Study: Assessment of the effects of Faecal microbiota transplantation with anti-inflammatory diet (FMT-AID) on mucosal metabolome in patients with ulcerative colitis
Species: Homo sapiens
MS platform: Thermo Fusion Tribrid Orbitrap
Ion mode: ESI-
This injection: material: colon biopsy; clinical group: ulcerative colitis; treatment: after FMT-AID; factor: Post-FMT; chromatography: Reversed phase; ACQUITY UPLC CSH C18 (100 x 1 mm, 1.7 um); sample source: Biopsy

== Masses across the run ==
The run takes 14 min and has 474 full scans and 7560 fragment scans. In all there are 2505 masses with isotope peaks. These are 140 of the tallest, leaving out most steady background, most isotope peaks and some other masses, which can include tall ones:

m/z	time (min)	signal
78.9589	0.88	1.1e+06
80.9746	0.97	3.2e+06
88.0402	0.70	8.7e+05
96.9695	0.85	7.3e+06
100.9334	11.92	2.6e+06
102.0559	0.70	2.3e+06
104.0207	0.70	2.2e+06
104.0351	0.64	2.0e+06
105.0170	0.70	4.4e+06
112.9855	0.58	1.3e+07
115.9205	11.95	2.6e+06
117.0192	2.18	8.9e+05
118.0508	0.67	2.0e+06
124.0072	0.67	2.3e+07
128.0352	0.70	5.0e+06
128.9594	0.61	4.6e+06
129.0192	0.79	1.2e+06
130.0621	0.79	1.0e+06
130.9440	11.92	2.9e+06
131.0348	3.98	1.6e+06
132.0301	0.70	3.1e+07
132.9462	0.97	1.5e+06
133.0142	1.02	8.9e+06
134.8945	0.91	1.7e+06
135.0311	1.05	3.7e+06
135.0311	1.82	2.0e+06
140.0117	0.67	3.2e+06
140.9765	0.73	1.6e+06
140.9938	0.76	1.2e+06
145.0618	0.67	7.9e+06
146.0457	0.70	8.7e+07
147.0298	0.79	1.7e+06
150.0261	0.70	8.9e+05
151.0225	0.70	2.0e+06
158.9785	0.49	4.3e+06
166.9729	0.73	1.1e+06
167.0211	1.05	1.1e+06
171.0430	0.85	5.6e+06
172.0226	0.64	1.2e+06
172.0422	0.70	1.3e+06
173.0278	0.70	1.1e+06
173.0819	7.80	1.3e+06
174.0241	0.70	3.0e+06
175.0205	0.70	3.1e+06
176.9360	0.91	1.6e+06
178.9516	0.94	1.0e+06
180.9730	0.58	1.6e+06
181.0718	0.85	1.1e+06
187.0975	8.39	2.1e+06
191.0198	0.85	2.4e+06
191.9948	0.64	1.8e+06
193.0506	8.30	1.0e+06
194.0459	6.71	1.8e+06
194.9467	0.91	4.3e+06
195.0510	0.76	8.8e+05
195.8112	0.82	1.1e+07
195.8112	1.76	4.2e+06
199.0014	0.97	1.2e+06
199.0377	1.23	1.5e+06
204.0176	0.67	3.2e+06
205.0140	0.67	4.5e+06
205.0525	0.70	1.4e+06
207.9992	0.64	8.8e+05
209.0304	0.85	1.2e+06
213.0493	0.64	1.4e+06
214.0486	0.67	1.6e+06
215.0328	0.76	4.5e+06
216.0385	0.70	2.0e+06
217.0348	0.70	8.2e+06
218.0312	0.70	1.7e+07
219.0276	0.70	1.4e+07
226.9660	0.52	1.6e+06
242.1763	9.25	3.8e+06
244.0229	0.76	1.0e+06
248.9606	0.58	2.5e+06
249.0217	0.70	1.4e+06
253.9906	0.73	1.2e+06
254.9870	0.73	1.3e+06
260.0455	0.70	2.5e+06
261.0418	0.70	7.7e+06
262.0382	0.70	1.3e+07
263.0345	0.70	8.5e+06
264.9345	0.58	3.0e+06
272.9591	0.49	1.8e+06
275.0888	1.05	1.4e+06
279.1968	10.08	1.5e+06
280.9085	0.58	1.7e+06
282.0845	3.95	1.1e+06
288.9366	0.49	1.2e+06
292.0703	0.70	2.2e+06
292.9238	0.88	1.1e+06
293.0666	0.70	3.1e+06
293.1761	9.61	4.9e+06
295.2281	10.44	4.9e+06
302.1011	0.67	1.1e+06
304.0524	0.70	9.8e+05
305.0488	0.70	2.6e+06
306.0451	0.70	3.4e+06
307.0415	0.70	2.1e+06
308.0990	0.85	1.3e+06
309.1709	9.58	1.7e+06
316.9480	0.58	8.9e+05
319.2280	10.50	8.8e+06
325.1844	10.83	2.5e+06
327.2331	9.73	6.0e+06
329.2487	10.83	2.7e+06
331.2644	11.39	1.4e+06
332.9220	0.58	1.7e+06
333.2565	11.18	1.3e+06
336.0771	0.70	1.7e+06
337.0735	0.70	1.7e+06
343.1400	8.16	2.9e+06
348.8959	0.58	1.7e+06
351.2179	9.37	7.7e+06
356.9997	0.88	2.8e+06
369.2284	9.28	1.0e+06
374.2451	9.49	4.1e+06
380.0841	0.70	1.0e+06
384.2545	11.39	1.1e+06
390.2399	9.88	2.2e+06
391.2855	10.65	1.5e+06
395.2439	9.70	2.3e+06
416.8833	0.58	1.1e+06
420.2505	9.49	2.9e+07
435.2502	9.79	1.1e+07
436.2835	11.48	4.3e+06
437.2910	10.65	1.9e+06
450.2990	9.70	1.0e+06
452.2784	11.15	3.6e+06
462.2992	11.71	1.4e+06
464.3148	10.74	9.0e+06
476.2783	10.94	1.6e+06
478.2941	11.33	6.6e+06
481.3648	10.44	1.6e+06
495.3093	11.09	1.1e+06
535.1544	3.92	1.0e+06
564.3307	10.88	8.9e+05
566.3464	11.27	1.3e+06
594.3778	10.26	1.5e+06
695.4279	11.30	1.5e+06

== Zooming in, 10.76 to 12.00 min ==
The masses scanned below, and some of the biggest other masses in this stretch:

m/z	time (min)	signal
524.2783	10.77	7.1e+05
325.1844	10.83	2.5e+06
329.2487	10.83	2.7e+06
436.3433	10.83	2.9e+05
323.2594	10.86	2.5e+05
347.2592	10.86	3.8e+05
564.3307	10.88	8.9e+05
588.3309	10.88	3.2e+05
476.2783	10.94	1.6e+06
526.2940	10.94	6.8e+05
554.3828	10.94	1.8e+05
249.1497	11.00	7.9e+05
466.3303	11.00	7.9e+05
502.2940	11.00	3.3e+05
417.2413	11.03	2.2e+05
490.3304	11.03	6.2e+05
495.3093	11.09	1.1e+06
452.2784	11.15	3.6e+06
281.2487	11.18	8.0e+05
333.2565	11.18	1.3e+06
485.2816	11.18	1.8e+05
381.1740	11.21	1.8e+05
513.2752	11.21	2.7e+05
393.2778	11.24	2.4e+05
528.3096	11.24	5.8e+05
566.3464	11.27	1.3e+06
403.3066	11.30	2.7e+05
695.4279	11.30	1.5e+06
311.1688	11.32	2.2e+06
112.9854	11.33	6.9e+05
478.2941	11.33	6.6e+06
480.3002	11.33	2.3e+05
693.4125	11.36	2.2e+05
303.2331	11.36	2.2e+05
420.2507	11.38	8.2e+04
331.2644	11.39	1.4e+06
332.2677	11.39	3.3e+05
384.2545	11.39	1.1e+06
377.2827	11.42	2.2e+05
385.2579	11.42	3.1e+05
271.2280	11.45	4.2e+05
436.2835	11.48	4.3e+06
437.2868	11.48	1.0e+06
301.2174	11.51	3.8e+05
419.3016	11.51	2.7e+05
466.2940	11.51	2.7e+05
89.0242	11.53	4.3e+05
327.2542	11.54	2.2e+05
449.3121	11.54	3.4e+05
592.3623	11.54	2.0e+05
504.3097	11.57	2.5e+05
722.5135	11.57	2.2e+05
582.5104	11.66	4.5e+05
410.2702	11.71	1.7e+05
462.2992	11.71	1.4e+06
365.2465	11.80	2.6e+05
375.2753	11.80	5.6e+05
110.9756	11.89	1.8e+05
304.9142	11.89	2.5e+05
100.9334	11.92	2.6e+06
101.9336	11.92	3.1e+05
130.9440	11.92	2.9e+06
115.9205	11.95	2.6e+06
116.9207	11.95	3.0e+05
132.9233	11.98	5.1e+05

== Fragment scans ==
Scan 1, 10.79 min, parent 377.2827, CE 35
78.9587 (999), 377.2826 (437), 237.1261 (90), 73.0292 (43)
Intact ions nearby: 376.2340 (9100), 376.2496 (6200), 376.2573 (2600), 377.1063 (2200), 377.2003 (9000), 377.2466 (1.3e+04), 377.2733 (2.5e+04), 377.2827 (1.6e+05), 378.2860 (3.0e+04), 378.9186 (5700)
Composition C20H42O4P-; not identified further.
Chance of each structure for C20H43O4P [M-H]-:
  didecyl hydrogen phosphate, CCCCCCCCCCOP(=O)(O)OCCCCCCCCCC 0.06
  icosyl dihydrogen phosphate, CCCCCCCCCCCCCCCCCCCCOP(=O)(O)O 0.06
  2-octyldodecyl dihydrogen phosphate, CCCCCCCCCCC(CCCCCCCC)COP(=O)(O)O 0.04
  [6-ethyl-4-(2-ethylhexyl)decyl] dihydrogen phosphate, CCCCC(CC)CC(CCCOP(=O)(O)O)CC(CC)CCCC 0.03
  something else 0.81
Peaks:
  78.9587 O3P-
  237.1261 C10H22O4P-
  377.2826 precursor

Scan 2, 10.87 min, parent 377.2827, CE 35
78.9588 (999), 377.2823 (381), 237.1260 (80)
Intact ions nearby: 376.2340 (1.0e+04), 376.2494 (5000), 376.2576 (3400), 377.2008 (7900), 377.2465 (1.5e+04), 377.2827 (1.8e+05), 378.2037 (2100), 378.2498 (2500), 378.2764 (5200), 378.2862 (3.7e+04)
Likely formula C20H43O4P ([M-H]-, ion C20H42O4P-). Likely class: Organic phosphoric acids and derivatives.
Chance of each structure for C20H43O4P [M-H]-:
  didecyl hydrogen phosphate, CCCCCCCCCCOP(=O)(O)OCCCCCCCCCC 0.29
  bis(3,7-dimethyloctyl) hydrogen phosphate, CC(C)CCCC(C)CCOP(=O)(O)OCCC(C)CCCC(C)C 0.07
  bis(8-methylnonyl) hydrogen phosphate, CC(C)CCCCCCCOP(=O)(O)OCCCCCCCC(C)C 0.05
  didecan-5-yl hydrogen phosphate, CCCCCC(CCCC)OP(=O)(O)OC(CCCC)CCCCC 0.03
  something else 0.56
Peaks:
  78.9588 O3P-
  237.1260 C10H22O4P-
  377.2823 precursor

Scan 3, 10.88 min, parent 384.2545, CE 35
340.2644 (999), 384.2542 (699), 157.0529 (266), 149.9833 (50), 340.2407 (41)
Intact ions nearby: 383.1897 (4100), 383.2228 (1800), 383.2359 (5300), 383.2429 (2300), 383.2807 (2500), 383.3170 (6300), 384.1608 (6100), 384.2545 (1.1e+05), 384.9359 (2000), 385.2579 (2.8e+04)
Likely formula C24H35NO3 ([M-H]-, ion C24H34NO3-).
Peaks:
  157.0529 C10H7NO-•
  340.2644 C23H34NO-
  384.2542 precursor

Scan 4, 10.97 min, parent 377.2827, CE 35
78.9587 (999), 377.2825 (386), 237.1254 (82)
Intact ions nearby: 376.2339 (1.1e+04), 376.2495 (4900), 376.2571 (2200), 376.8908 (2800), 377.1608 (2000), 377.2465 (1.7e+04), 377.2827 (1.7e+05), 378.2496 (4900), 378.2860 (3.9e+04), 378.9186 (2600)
Likely formula C20H43O4P ([M-H]-, ion C20H42O4P-).
Chance of each structure for C20H43O4P [M-H]-:
  didecyl hydrogen phosphate, CCCCCCCCCCOP(=O)(O)OCCCCCCCCCC 0.25
  icosyl dihydrogen phosphate, CCCCCCCCCCCCCCCCCCCCOP(=O)(O)O 0.22
  2-octyldodecyl dihydrogen phosphate, CCCCCCCCCCC(CCCCCCCC)COP(=O)(O)O 0.07
  (6,6-dibutyl-2-ethyldecyl) dihydrogen phosphate, CCCCC(CCCC)(CCCC)CCCC(CC)COP(=O)(O)O 0.05
  3,7,11,15-tetramethylhexadecyl dihydrogen phosphate, CC(C)CCCC(C)CCCC(C)CCCC(C)CCOP(=O)(O)O 0.03
  something else 0.38
Peaks:
  78.9587 O3P-
  237.1254 C10H22O4P-
  377.2825 precursor

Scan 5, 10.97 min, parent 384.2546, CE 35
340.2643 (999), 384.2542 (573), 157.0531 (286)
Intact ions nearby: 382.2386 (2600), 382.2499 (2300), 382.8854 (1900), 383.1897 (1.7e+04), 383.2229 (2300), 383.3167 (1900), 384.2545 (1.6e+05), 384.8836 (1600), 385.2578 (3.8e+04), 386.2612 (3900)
Likely formula C24H35NO3 ([M-H]-, ion C24H34NO3-).
Peaks:
  157.0531 C10H7NO-•
  340.2643 C23H34NO-
  384.2542 precursor

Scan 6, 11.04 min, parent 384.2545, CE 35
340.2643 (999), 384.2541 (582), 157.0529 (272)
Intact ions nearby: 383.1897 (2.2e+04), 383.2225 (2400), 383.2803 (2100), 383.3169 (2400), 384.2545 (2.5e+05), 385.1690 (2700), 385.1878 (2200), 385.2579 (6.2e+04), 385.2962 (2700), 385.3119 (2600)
Likely formula C24H35NO3 ([M-H]-, ion C24H34NO3-).
Peaks:
  157.0529 C10H7NO-•
  340.2643 C23H34NO-
  384.2541 precursor

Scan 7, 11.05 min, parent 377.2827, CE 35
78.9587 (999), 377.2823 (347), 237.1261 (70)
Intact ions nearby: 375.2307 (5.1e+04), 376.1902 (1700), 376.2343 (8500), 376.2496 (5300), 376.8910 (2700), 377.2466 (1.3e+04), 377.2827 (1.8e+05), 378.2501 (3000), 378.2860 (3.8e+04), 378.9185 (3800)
Likely formula C20H43O4P ([M-H]-, ion C20H42O4P-).
Chance of each structure for C20H43O4P [M-H]-:
  didecyl hydrogen phosphate, CCCCCCCCCCOP(=O)(O)OCCCCCCCCCC 0.29
  bis(3,7-dimethyloctyl) hydrogen phosphate, CC(C)CCCC(C)CCOP(=O)(O)OCCC(C)CCCC(C)C 0.07
  bis(8-methylnonyl) hydrogen phosphate, CC(C)CCCCCCCOP(=O)(O)OCCCCCCCC(C)C 0.05
  didecan-5-yl hydrogen phosphate, CCCCCC(CCCC)OP(=O)(O)OC(CCCC)CCCCC 0.03
  something else 0.56
Peaks:
  78.9587 O3P-
  237.1261 C10H22O4P-
  377.2823 precursor

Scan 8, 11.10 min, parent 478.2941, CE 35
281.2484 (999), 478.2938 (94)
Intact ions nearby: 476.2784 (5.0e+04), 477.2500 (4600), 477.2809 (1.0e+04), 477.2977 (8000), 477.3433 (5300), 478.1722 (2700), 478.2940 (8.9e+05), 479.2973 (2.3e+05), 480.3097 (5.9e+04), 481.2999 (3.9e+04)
[M-H]- of LPE 18:1, C23H46NO7P (rule-based lipid annotation).
Peaks:
  281.2484 C18H33O2-
  478.2938 precursor

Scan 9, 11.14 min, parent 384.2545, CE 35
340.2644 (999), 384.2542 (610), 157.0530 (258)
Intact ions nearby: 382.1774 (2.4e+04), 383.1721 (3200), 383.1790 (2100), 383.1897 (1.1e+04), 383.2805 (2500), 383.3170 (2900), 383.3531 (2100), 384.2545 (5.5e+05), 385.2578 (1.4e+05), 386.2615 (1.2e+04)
Likely formula C24H35NO3 ([M-H]-, ion C24H34NO3-).
Peaks:
  157.0530 C10H7NO-•
  340.2644 C23H34NO-
  384.2542 precursor

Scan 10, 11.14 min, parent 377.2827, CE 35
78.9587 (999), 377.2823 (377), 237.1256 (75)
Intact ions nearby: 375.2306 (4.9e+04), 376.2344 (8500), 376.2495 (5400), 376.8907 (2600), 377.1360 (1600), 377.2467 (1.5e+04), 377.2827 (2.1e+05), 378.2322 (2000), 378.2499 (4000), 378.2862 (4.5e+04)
Likely formula C20H43O4P ([M-H]-, ion C20H42O4P-). Likely class: Organic phosphoric acids and derivatives.
Chance of each structure for C20H43O4P [M-H]-:
  didecyl hydrogen phosphate, CCCCCCCCCCOP(=O)(O)OCCCCCCCCCC 0.29
  bis(3,7-dimethyloctyl) hydrogen phosphate, CC(C)CCCC(C)CCOP(=O)(O)OCCC(C)CCCC(C)C 0.07
  bis(8-methylnonyl) hydrogen phosphate, CC(C)CCCCCCCOP(=O)(O)OCCCCCCCC(C)C 0.05
  didecan-5-yl hydrogen phosphate, CCCCCC(CCCC)OP(=O)(O)OC(CCCC)CCCCC 0.03
  something else 0.56
Peaks:
  78.9587 O3P-
  237.1256 C10H22O4P-
  377.2823 precursor

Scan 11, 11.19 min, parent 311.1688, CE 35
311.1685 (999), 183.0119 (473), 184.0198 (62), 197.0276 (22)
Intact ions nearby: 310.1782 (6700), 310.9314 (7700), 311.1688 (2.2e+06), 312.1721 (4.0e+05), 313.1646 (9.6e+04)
Composition C17H27O3S-; not identified further. Likely class: Benzene and substituted derivatives.
Peaks:
  183.0119 C8H7O3S-
  184.0198 C8H8O3S-•
  197.0276 C9H9O3S-
  311.1685 precursor

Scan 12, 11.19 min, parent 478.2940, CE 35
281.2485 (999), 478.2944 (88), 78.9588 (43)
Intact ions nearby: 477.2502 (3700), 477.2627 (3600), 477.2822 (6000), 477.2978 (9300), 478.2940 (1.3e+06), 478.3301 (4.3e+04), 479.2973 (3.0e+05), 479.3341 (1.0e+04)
lysophosphatidylethanolamine; LPE 18:1; C23H46NO7P; [M-H]-.
Peaks:
  78.9588 O3P-
  281.2485 C18H33O2-
  478.2944 precursor

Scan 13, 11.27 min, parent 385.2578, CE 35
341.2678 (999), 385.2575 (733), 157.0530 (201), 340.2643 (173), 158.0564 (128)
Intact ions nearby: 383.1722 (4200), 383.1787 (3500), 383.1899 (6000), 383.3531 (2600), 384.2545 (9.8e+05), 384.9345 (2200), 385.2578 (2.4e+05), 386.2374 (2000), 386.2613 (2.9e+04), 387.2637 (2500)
Ion formula probably C24H34NO3-. What was isolated is the M+1 isotope of that ion.

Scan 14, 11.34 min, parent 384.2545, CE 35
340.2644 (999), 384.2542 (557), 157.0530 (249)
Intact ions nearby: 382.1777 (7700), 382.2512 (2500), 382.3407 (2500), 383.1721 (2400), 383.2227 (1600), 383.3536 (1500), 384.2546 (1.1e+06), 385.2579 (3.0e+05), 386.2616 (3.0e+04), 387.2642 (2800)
Likely formula C24H35NO3 ([M-H]-, ion C24H34NO3-).
Peaks:
  157.0530 C10H7NO-•
  340.2644 C23H34NO-
  384.2542 precursor

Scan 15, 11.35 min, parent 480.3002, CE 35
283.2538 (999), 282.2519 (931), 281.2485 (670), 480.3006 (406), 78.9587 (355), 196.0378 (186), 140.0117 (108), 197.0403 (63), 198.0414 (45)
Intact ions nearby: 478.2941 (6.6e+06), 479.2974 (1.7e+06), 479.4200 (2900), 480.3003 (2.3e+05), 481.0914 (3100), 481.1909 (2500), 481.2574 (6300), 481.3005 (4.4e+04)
Ion formula probably C23H45NO7P-. What was isolated is the M+2 isotope of that ion.

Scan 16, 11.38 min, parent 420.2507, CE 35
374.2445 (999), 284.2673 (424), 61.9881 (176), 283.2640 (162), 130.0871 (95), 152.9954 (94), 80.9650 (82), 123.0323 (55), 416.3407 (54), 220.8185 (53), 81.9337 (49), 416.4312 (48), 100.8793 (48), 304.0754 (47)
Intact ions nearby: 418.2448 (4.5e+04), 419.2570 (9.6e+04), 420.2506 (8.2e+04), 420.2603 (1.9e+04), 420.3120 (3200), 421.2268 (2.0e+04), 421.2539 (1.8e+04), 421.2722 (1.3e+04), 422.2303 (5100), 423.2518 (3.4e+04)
Mass differences fit CH2O2 to 374.2445. No formula scored well. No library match.

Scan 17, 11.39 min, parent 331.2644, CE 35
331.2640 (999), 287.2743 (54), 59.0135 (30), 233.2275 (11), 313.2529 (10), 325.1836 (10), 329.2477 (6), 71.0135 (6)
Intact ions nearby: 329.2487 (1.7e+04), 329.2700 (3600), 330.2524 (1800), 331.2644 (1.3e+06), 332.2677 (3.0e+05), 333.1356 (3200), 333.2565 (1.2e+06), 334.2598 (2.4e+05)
Composition C22H35O2-; not identified further. Likely class: Fatty Acyls.
Peaks:
  59.0135 C2H3O2-
  71.0135 C3H3O2-
  233.2275 C17H29-
  287.2743 C21H35-
  313.2529 C22H33O-
  331.2640 precursor

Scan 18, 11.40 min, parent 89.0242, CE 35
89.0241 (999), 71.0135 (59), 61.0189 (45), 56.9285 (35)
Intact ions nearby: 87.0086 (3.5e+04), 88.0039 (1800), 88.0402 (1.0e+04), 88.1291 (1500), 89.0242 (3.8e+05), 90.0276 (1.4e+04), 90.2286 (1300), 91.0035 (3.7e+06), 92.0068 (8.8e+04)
Ion formula probably C3H5O3-.

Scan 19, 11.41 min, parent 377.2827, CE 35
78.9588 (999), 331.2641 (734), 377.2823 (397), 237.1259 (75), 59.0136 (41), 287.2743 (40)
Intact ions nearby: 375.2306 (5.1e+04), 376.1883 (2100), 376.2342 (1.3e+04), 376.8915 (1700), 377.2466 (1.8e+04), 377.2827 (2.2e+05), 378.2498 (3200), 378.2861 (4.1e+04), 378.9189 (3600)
Likely formula C20H43O4P ([M-H]-, ion C20H42O4P-). Likely class: Organic phosphoric acids and derivatives.
Chance of each structure for C20H43O4P [M-H]-:
  didecyl hydrogen phosphate, CCCCCCCCCCOP(=O)(O)OCCCCCCCCCC 0.22
  bis(3,7-dimethyloctyl) hydrogen phosphate, CC(C)CCCC(C)CCOP(=O)(O)OCCC(C)CCCC(C)C 0.08
  bis(8-methylnonyl) hydrogen phosphate, CC(C)CCCCCCCOP(=O)(O)OCCCCCCCC(C)C 0.03
  didecan-5-yl hydrogen phosphate, CCCCCC(CCCC)OP(=O)(O)OC(CCCC)CCCCC 0.03
  something else 0.64
Peaks:
  78.9588 O3P-
  237.1259 C10H22O4P-
  377.2823 precursor

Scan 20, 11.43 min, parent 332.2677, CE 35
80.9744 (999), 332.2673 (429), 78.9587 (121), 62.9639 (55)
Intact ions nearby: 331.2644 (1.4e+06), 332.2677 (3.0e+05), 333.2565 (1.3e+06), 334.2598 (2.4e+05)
Composition C22H35O2-; not identified further. What was isolated is the M+1 isotope of that ion.

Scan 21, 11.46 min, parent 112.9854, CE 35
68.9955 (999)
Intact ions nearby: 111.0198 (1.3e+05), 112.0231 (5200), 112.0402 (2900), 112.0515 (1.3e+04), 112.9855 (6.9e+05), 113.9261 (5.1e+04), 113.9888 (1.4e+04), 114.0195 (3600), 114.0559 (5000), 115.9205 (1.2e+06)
[M-H]- of C2HF3O2, probably Trifluoroacetic acid, O=C(O)C(F)(F)F. Likely class: Carboxylic acids and derivatives.
Chance of each structure for C2HF3O2 [M-H]-:
  Trifluoroacetic acid, O=C(O)C(F)(F)F 0.81
  something else 0.19
Peaks:
  68.9955 CF3-

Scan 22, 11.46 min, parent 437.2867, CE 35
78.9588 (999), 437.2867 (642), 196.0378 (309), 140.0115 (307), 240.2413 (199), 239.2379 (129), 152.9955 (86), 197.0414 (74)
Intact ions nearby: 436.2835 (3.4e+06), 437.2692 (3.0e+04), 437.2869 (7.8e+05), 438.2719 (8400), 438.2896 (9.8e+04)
Composition C21H43NO6P-; not identified further. What was isolated is the M+1 isotope of that ion.

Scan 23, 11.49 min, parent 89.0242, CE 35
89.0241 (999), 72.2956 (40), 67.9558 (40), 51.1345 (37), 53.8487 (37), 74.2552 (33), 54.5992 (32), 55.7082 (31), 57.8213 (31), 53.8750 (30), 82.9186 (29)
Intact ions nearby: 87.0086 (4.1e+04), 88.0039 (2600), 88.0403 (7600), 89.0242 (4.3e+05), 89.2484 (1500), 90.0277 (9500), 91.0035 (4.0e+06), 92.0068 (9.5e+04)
Composition C3H5O3-; not identified further. This scan alone may not settle the call.

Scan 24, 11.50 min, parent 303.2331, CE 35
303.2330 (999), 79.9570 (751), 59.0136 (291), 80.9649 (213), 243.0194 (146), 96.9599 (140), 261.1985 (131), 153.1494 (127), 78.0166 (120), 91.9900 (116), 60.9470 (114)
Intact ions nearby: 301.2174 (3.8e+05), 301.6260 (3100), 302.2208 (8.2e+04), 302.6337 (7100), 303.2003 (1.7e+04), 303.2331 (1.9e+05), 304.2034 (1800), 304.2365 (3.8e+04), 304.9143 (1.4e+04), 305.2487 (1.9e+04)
Composition C20H31O2-; not identified further. This scan alone may not settle the call. Some main peaks are unassigned, so the spectrum may be mixed.

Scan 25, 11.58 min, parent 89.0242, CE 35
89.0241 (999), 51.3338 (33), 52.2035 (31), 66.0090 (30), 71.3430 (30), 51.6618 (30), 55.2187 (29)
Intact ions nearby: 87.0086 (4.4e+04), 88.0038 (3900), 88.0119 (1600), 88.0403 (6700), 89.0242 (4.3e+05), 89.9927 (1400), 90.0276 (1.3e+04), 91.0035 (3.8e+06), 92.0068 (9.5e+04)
Ion formula probably C3H5O3-. This scan alone may not settle the call.

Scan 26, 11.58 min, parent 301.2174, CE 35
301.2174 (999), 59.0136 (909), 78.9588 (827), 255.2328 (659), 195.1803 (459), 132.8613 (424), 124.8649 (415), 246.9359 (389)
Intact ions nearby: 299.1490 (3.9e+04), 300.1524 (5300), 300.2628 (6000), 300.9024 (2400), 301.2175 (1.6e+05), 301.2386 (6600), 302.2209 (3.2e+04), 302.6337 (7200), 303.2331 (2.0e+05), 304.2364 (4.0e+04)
Ion formula probably C20H29O2-. Some main peaks are unassigned, so the spectrum may be mixed.

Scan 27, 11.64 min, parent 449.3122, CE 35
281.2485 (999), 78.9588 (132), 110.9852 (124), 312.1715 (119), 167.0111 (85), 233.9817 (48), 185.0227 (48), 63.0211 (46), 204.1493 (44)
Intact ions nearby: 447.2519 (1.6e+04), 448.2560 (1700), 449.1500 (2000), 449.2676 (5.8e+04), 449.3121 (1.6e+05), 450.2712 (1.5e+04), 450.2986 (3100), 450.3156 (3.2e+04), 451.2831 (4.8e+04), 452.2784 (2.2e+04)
Tentative formulas, best first: C23H45O8-, score 0.62. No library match.

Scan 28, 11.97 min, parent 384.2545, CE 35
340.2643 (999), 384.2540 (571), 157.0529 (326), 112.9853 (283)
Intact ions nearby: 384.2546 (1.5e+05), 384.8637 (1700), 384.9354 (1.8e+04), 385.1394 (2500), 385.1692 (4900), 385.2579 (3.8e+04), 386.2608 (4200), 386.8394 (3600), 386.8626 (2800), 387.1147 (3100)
Likely formula C24H35NO3 ([M-H]-, ion C24H34NO3-).
Peaks:
  157.0529 C10H7NO-•
  340.2643 C23H34NO-
  384.2540 precursor

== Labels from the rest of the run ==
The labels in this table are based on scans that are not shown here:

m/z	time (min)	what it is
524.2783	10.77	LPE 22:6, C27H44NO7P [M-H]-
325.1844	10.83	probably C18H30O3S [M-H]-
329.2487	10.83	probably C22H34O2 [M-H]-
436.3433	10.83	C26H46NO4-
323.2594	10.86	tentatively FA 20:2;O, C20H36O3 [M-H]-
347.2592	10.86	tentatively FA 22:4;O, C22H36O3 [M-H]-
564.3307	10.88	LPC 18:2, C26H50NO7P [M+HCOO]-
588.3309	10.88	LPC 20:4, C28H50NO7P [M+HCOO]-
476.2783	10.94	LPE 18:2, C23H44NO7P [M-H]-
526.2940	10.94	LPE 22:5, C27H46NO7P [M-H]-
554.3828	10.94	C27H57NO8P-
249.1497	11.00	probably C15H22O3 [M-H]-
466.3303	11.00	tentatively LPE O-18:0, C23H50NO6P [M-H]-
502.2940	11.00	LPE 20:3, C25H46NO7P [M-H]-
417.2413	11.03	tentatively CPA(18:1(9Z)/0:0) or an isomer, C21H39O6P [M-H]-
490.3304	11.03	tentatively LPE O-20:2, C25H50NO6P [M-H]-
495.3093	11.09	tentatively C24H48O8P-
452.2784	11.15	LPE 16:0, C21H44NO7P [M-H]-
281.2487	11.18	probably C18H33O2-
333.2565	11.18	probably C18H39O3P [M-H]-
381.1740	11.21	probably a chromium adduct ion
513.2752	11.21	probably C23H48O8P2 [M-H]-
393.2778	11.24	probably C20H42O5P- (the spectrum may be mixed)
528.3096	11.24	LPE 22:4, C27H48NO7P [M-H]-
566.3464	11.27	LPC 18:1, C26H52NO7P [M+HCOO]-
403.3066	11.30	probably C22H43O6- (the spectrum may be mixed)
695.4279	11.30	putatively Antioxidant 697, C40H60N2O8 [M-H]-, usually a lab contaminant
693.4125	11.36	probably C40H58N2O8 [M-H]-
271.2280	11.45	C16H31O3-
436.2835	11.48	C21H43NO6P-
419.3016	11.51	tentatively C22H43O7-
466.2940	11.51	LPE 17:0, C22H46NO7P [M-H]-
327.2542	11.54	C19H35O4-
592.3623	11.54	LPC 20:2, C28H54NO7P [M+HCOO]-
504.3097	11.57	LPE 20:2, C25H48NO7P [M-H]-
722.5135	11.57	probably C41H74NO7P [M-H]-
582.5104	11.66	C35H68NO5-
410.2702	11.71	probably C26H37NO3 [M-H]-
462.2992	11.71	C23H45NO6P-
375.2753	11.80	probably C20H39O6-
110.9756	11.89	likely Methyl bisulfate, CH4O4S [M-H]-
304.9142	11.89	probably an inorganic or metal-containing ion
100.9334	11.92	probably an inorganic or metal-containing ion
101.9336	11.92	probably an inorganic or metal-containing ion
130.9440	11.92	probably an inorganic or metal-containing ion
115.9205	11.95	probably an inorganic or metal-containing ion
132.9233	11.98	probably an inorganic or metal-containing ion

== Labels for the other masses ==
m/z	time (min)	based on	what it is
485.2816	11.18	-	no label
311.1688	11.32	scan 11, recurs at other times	C17H27O3S- (perhaps background, or a peak's tail)
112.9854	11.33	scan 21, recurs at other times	likely Trifluoroacetic acid, C2HF3O2 [M-H]-, usually a lab contaminant (perhaps background, or a peak's tail)
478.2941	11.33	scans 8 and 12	LPE 18:1, C23H46NO7P [M-H]-
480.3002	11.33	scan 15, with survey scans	probably an isotope peak of 478.2941
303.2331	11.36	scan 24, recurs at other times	probably C20H31O2- (the spectrum may be mixed) (perhaps background, or a peak's tail)
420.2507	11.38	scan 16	no label
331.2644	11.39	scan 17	C22H35O2-
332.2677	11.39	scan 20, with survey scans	probably an isotope peak of 331.2644
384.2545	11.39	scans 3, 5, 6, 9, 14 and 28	probably C24H35NO3 [M-H]-
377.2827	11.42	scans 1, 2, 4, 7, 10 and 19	probably C20H43O4P [M-H]-
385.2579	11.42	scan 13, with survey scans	probably an isotope peak of 384.2545
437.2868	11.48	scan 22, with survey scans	probably an isotope peak of 436.2835
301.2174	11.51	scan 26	tentatively C20H29O2- (the spectrum may be mixed)
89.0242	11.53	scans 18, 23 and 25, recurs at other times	tentatively C3H5O3- (perhaps background, or a peak's tail)
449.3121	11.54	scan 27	no label
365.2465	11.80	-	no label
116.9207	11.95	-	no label